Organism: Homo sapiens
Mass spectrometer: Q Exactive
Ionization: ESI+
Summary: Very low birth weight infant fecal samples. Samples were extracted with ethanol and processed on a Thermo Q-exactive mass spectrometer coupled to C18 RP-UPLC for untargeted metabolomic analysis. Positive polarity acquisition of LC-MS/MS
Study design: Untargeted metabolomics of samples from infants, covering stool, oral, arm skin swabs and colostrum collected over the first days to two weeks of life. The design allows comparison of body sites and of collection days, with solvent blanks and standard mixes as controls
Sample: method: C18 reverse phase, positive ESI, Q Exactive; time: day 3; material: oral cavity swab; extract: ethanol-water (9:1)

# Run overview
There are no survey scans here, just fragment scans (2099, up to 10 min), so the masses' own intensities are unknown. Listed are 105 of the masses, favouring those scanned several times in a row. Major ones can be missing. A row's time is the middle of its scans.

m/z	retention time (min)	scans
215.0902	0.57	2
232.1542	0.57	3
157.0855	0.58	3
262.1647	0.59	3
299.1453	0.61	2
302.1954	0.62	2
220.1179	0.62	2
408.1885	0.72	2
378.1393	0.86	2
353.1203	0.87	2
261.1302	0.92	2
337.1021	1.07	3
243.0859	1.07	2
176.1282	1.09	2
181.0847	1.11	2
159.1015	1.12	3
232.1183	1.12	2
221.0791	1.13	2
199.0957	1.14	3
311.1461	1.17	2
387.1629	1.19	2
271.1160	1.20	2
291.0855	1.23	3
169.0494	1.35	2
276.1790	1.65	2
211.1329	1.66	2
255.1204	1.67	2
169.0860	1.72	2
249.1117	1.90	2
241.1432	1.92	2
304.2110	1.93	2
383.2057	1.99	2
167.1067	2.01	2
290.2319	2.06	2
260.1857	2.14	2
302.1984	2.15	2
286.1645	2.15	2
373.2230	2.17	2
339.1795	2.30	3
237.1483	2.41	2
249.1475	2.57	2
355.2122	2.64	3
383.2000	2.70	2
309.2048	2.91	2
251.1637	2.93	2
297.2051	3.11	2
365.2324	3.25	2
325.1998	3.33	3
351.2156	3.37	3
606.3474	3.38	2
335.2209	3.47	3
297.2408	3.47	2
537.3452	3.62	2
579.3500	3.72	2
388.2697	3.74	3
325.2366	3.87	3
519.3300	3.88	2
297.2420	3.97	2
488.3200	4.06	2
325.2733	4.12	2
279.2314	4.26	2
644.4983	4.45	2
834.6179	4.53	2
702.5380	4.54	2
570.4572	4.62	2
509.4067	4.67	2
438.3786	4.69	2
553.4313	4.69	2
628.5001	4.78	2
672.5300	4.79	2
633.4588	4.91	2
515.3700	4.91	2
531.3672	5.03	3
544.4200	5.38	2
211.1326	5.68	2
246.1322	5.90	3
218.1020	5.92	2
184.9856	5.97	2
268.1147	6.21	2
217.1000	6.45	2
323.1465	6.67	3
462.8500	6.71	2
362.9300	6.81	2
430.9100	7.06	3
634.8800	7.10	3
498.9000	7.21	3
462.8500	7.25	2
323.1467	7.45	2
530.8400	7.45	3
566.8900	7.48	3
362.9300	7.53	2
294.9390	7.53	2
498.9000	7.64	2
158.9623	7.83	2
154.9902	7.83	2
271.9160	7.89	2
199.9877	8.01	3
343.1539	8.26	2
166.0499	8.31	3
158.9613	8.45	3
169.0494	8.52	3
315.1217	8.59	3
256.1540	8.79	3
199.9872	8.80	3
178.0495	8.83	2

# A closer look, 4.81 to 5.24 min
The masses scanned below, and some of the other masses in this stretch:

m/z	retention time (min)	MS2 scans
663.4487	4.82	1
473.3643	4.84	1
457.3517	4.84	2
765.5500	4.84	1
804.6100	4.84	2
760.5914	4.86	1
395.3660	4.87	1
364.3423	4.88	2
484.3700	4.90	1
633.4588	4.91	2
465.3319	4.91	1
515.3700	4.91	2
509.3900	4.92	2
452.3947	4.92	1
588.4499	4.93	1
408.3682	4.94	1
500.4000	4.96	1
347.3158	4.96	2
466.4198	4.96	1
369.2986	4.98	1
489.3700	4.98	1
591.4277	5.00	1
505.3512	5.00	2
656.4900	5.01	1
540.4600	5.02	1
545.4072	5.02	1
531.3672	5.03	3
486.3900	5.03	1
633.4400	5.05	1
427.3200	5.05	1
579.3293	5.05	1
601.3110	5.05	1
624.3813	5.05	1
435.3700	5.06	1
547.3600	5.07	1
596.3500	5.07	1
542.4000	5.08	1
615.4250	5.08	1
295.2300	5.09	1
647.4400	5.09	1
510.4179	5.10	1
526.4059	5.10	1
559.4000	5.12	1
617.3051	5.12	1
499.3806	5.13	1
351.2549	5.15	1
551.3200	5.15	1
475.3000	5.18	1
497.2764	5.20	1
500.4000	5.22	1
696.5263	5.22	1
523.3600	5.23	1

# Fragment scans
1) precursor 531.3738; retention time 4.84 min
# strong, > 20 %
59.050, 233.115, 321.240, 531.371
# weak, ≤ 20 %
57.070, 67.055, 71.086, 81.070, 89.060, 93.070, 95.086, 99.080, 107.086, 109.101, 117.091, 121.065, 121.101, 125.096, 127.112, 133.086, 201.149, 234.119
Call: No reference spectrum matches. No confident formula. Small ions: 109.101 C8H13+, 107.086 C8H11+, 95.086 C7H11+, 93.070 C7H9+, 89.060 C4H9O2+, 81.070 C6H9+, 71.086 C5H11+, 67.055 C5H7+, 59.050 C3H7O+, 57.070 C4H9+. Often a marker: 89.060 (polyethylene glycol unit); isomers are possible.

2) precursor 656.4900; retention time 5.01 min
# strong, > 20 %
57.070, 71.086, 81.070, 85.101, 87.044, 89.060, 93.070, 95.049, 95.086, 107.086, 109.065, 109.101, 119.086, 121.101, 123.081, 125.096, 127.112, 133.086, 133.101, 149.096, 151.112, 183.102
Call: Ion formula probably C33H70NO11+. This scan alone may not settle the call. Confidence 0.71.
Annotated peaks:
57.070: C4H9+
71.086: C5H11+
81.070: C6H9+
85.101: C6H13+
87.044: C4H7O2+
89.060: C4H9O2+
93.070: C7H9+
95.049: C6H7O+
95.086: C7H11+
107.086: C8H11+
109.065: C7H9O+
109.101: C8H13+
119.086: C9H11+
127.112: C8H15O+
151.112: C10H15O+
183.102: C10H15O3+

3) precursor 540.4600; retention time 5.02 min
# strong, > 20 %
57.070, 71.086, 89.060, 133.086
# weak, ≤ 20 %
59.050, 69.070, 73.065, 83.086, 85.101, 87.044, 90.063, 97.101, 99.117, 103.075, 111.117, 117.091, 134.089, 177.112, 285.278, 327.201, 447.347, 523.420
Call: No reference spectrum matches. No confident formula. Small ions: 97.101 C7H13+, 89.060 C4H9O2+, 85.101 C6H13+, 71.086 C5H11+, 57.070 C4H9+. Often a marker: 89.060 (polyethylene glycol unit); isomers are possible.

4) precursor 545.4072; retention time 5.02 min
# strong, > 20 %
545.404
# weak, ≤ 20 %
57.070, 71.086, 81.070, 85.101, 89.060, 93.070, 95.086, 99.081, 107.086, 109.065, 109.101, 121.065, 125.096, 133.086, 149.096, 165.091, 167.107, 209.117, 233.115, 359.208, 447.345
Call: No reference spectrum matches. No confident formula. Small ions: 109.101 C8H13+, 107.086 C8H11+, 95.086 C7H11+, 93.070 C7H9+, 89.060 C4H9O2+, 85.101 C6H13+, 81.070 C6H9+, 71.086 C5H11+, 57.070 C4H9+. Often a marker: 89.060 (polyethylene glycol unit); isomers are possible.

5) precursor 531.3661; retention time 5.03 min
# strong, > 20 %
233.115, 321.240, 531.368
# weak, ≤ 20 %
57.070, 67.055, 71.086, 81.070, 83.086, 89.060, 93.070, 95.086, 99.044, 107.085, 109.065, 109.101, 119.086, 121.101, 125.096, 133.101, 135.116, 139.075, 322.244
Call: Ion formula probably C27H56KO7+. This ion alone may not settle the call. Confidence 0.53.
Annotated peaks:
57.070: C4H9+
67.055: C5H7+
71.086: C5H11+
81.070: C6H9+
83.086: C6H11+
93.070: C7H9+
95.086: C7H11+
99.044: C5H7O2+
107.085: C8H11+
109.065: C7H9O+
109.101: C8H13+
119.086: C9H11+
135.116: C10H15+
139.075: C8H11O2+
531.368: precursor

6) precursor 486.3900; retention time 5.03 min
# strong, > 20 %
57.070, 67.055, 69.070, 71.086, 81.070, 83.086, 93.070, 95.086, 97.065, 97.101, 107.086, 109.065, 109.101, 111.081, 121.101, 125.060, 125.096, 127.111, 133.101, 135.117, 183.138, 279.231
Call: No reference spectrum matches. Ranked ion formulas (unconfirmed): C31H52NO3+, score 0.19. Small ions: 135.117 C10H15+, 109.101 C8H13+, 107.086 C8H11+, 97.101 C7H13+, 95.086 C7H11+, 93.070 C7H9+, 83.086 C6H11+, 81.070 C6H9+, 71.086 C5H11+, 69.070 C5H9+, 67.055 C5H7+, 57.070 C4H9+.

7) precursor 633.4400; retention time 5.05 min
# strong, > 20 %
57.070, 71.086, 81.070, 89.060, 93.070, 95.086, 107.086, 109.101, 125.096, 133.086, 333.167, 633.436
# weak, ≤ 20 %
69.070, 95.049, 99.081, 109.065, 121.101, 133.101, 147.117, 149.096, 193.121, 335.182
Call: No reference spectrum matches. Ranked ion formulas (unconfirmed): C37H61O8+, score 0.09. Small ions: 147.117 C11H15+, 109.101 C8H13+, 107.086 C8H11+, 95.086 C7H11+, 93.070 C7H9+, 89.060 C4H9O2+, 81.070 C6H9+, 71.086 C5H11+, 69.070 C5H9+, 57.070 C4H9+. Often a marker: 89.060 (polyethylene glycol unit); isomers are possible.

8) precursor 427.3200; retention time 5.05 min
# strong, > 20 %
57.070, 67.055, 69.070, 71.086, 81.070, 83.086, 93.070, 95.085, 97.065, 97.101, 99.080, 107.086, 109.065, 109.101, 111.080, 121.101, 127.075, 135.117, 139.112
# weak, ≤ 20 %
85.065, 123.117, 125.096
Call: The ion is C28H43O3+. Confidence 0.92.
Annotated peaks:
57.070: C4H9+
67.055: C5H7+
69.070: C5H9+
71.086: C5H11+
81.070: C6H9+
83.086: C6H11+
85.065: C5H9O+
93.070: C7H9+
95.085: C7H11+
97.065: C6H9O+
97.101: C7H13+
99.080: C6H11O+
107.086: C8H11+
109.065: C7H9O+
109.101: C8H13+
111.080: C7H11O+
123.117: C9H15+
127.075: C7H11O2+
135.117: C10H15+
139.112: C9H15O+

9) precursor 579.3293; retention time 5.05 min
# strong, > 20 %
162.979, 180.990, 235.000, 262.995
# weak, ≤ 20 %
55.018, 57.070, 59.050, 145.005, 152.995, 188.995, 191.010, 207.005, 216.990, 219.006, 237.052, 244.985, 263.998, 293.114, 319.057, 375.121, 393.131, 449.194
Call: Ion formula probably C28H52O10P+. Confidence 0.67.
Annotated peaks:
55.018: C3H3O+
57.070: C4H9+
59.050: C3H7O+
145.005: C5H6O3P+
152.995: C3H6O5P+
162.979: C4H4O5P+
180.990: C4H6O6P+
188.995: C6H6O5P+
191.010: C6H8O5P+
207.005: C6H8O6P+
216.990: C7H6O6P+
219.006: C7H8O6P+
235.000: C7H8O7P+
237.052: C8H14O6P+
244.985: C8H6O7P+
262.995: C8H8O8P+
293.114: C12H22O6P+
393.131: C16H26O9P+
449.194: C20H34O9P+

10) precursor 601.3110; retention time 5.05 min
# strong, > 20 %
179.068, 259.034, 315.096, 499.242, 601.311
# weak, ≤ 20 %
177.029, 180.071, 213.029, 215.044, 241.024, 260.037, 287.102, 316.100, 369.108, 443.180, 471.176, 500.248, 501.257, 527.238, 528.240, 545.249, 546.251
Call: C28H51NaO10P+; most likely C28H51O10P as [M+Na]+. No structure assigned. Confidence 0.84.
Annotated peaks:
177.029: C4H11NaO4P+
179.068: C8H12NaO3+
213.029: C7H11NaO4P+
215.044: C7H13NaO4P+
241.024: C8H11NaO5P+
259.034: C8H13NaO6P+
369.108: C15H23NaO7P+
443.180: C19H33NaO8P+
471.176: C20H33NaO9P+
501.257: C23H43NaO8P+
527.238: C24H41NaO9P+ (loss of C4H10O)
545.249: C24H43NaO10P+ (loss of C4H8)
601.311: precursor

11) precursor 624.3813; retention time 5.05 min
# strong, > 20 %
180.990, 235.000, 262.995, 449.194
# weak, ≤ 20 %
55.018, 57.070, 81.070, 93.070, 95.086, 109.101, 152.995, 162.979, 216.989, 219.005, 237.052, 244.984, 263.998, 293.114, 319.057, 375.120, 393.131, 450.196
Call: Ion formula probably C30H59NO10P+. Confidence 0.67.
Annotated peaks:
55.018: C3H3O+
57.070: C4H9+
81.070: C6H9+
93.070: C7H9+
95.086: C7H11+
109.101: C8H13+
152.995: C3H6O5P+
162.979: C4H4O5P+
180.990: C4H6O6P+
216.989: C7H6O6P+
219.005: C7H8O6P+
235.000: C7H8O7P+
237.052: C8H14O6P+
244.984: C8H6O7P+
262.995: C8H8O8P+
293.114: C12H22O6P+
319.057: C12H16O8P+

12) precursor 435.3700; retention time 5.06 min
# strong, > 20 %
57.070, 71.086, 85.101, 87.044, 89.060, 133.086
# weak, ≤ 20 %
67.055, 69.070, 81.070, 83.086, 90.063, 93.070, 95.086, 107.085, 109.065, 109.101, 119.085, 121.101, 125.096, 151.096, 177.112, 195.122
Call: Ion formula probably C24H51O6+. Confidence 0.55.
Annotated peaks:
57.070: C4H9+
67.055: C5H7+
69.070: C5H9+
71.086: C5H11+
81.070: C6H9+
83.086: C6H11+
85.101: C6H13+
87.044: C4H7O2+
93.070: C7H9+
95.086: C7H11+
107.085: C8H11+
109.065: C7H9O+
109.101: C8H13+
119.085: C9H11+
151.096: C6H15O4+
195.122: C8H19O5+
Candidates for C24H50O6 [M+H]+, with the chance of each:
0.43 CCCCCCCCCCCCCCOCCOCCOCCOCCOCCO
0.57 not listed

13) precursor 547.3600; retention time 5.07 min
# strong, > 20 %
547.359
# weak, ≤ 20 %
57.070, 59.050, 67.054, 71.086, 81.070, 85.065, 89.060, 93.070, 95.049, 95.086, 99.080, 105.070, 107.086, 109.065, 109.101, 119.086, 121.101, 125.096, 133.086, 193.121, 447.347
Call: Ion formula probably C30H52NaO7+. This ion alone may not settle the call. Confidence 0.61.
Annotated peaks:
57.070: C4H9+
59.050: C3H7O+
67.054: C5H7+
71.086: C5H11+
81.070: C6H9+
85.065: C5H9O+
93.070: C7H9+
95.049: C6H7O+
95.086: C7H11+
99.080: C6H11O+
105.070: C8H9+
107.086: C8H11+
109.065: C7H9O+
109.101: C8H13+
119.086: C9H11+
547.359: precursor

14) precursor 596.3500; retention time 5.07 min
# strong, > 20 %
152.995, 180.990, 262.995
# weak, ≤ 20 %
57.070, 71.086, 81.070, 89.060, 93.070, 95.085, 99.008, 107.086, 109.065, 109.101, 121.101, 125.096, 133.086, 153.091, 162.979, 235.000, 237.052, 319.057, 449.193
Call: Ion formula probably C28H55NO10P+. This scan alone may not settle the call. Confidence 0.67.
Annotated peaks:
57.070: C4H9+
71.086: C5H11+
81.070: C6H9+
89.060: C4H9O2+
93.070: C7H9+
95.085: C7H11+
99.008: C4H3O3+
107.086: C8H11+
109.065: C7H9O+
109.101: C8H13+
152.995: C3H6O5P+
162.979: C4H4O5P+
180.990: C4H6O6P+
235.000: C7H8O7P+
237.052: C8H14O6P+
262.995: C8H8O8P+
Candidates for C28H51O10P [M+NH4]+, with the chance of each:
0.10 CCCCOC(=O)CC(C(=O)OCCCC)P(=O)(OCCCC)C(CC(=O)OCCCC)C(=O)OCCCC (in silico)
0.90 not listed

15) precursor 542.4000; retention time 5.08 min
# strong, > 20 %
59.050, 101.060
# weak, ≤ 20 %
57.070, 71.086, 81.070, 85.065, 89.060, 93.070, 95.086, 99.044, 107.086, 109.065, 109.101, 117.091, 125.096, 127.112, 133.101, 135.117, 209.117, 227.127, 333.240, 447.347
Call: Ion formula probably C30H56NO7+. This spectrum alone may not be enough to confirm it. Confidence 0.52.
Annotated peaks:
57.070: C4H9+
59.050: C3H7O+
71.086: C5H11+
81.070: C6H9+
85.065: C5H9O+
93.070: C7H9+
95.086: C7H11+
99.044: C5H7O2+
101.060: C5H9O2+
107.086: C8H11+
109.065: C7H9O+
109.101: C8H13+
117.091: C6H13O2+
127.112: C8H15O+
135.117: C10H15+
209.117: C12H17O3+
227.127: C12H19O4+
447.347: C28H47O4+

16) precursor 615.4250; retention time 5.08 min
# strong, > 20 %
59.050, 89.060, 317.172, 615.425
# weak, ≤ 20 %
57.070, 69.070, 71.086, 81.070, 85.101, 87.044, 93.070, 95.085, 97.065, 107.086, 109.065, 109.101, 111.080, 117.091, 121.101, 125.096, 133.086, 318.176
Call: C35H60NaO7+; most likely C35H60O7 as [M+Na]+. No structure assigned. Confidence 0.75.
Annotated peaks:
57.070: C4H9+
59.050: C3H7O+
69.070: C5H9+
71.086: C5H11+
81.070: C6H9+
85.101: C6H13+
87.044: C4H7O2+
93.070: C7H9+
95.085: C7H11+
97.065: C6H9O+
107.086: C8H11+
109.065: C7H9O+
109.101: C8H13+
111.080: C7H11O+
117.091: C6H13O2+
615.425: precursor

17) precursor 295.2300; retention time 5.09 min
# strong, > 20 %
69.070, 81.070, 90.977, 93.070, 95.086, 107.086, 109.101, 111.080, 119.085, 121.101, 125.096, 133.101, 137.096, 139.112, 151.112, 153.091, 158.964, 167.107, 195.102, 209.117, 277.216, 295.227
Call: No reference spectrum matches. No confident formula. Small ions: 95.086 C7H11+, 93.070 C7H9+, 81.070 C6H9+, 69.070 C5H9+.

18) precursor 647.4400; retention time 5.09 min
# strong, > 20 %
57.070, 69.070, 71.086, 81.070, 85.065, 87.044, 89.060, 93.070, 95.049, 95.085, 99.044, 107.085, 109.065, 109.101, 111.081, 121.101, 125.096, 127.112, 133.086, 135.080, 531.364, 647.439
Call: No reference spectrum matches. No confident formula. Small ions: 109.101 C8H13+, 107.085 C8H11+, 95.085 C7H11+, 93.070 C7H9+, 89.060 C4H9O2+, 87.044 C4H7O2+, 81.070 C6H9+, 71.086 C5H11+, 69.070 C5H9+, 57.070 C4H9+. Often a marker: 89.060 (polyethylene glycol unit); isomers are possible.

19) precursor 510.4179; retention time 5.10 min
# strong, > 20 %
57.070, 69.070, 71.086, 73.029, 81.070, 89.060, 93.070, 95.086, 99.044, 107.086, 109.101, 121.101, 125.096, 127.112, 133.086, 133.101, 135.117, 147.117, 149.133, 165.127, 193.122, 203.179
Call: Ion formula probably C30H56NO5+. This ion alone may not settle the call. Confidence 0.62.
Annotated peaks:
57.070: C4H9+
69.070: C5H9+
71.086: C5H11+
73.029: C3H5O2+
81.070: C6H9+
93.070: C7H9+
95.086: C7H11+
99.044: C5H7O2+
107.086: C8H11+
109.101: C8H13+
127.112: C8H15O+
135.117: C10H15+
147.117: C11H15+
149.133: C11H17+
165.127: C11H17O+
193.122: C12H17O2+
203.179: C15H23+

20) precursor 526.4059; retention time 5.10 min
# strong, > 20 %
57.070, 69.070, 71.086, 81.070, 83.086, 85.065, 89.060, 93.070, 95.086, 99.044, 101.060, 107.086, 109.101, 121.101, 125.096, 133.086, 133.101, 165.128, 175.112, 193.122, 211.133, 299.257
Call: C30H56NO6+; most likely C30H52O6 as [M+NH4]+. No structure assigned. Confidence 0.87.
Annotated peaks:
57.070: C4H9+
69.070: C5H9+
71.086: C5H11+
81.070: C6H9+
83.086: C6H11+
85.065: C5H9O+
93.070: C7H9+
95.086: C7H11+
99.044: C5H7O2+
101.060: C5H9O2+
107.086: C8H11+
109.101: C8H13+
165.128: C11H17O+
175.112: C12H15O+
193.122: C12H17O2+
211.133: C12H19O3+
299.257: C18H35O3+

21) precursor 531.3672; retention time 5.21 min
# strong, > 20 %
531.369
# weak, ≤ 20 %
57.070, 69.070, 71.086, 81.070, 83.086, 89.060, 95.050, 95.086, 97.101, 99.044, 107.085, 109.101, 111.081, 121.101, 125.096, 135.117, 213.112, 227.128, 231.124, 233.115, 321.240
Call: C27H56KO7+; most likely C27H56O7 as [M+K]+. No structure assigned. This ion alone may not settle the call. Confidence 0.71.
Annotated peaks:
57.070: C4H9+
69.070: C5H9+
71.086: C5H11+
81.070: C6H9+
83.086: C6H11+
95.050: C6H7O+
95.086: C7H11+
97.101: C7H13+
99.044: C5H7O2+
107.085: C8H11+
109.101: C8H13+
111.081: C7H11O+
135.117: C10H15+
213.112: C11H17O4+
227.128: C12H19O4+
231.124: C11H19O5+
531.369: precursor

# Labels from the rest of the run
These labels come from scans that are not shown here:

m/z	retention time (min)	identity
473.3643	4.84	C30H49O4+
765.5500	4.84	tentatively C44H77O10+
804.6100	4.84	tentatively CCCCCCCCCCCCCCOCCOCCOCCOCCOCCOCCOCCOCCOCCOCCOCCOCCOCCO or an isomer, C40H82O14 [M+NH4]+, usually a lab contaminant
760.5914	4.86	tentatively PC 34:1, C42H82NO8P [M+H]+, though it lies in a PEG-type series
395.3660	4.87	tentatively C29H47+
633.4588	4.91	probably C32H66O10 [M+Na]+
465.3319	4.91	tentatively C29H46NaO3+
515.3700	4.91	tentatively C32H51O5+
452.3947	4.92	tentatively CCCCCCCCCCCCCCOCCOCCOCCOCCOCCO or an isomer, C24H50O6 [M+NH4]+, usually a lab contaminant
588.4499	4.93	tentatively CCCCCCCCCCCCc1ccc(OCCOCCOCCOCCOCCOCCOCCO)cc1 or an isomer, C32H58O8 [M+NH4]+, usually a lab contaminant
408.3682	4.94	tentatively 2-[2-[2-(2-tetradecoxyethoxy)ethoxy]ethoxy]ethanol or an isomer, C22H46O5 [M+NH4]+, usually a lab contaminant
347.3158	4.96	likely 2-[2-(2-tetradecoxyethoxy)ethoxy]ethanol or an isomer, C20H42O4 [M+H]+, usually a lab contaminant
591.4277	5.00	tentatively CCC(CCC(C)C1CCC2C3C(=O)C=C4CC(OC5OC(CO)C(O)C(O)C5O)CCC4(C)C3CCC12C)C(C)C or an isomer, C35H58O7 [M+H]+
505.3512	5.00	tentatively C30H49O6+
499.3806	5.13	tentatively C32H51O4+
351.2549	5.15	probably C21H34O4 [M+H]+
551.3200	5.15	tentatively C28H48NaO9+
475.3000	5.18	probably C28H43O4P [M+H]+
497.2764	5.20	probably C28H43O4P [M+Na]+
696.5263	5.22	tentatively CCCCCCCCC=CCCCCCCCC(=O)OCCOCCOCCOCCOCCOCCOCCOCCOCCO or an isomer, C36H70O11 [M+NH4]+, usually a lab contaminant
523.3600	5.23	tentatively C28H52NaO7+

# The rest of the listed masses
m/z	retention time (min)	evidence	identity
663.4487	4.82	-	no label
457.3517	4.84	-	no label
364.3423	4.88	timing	probably [M+NH4]+ of the molecule that gives 347.3158 (likely 2-[2-(2-tetradecoxyethoxy)ethoxy]ethanol or an isomer), usually a lab contaminant
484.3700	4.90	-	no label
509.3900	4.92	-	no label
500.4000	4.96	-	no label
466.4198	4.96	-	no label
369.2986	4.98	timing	probably [M+Na]+ of the molecule that gives 347.3158 (likely 2-[2-(2-tetradecoxyethoxy)ethoxy]ethanol or an isomer), usually a lab contaminant
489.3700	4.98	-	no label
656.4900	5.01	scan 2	tentatively C33H70NO11+
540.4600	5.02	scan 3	no label
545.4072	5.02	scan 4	no label
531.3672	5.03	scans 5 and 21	probably C27H56O7 [M+K]+
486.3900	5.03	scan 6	no label
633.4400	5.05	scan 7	no label
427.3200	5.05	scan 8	C28H43O3+
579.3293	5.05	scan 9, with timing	probably [M+H]+ of the molecule that gives 601.3110 (C28H51O10P)
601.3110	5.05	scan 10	probably C28H51O10P [M+Na]+
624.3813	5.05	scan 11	tentatively C30H59NO10P+
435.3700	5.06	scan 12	tentatively C24H51O6+
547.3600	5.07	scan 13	tentatively C30H52NaO7+
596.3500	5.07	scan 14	tentatively C28H55NO10P+
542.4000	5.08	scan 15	tentatively C30H56NO7+
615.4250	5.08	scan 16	probably C35H60O7 [M+Na]+
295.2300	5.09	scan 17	no label
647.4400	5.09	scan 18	no label
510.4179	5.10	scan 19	tentatively C30H56NO5+
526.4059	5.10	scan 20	probably C30H52O6 [M+NH4]+
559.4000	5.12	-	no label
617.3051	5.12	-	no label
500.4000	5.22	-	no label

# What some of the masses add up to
- At 4.96 min, 3 masses probably come from one molecule, likely 2-[2-(2-tetradecoxyethoxy)ethoxy]ethanol or an isomer (C20H42O4), usually a lab contaminant: 347.3158 [M+H]+, 369.2986 [M+Na]+ and 364.3423 [M+NH4]+.
- At 5.05 min, 2 masses probably come from one molecule, C28H51O10P: 601.3110 [M+Na]+ and 579.3293 [M+H]+.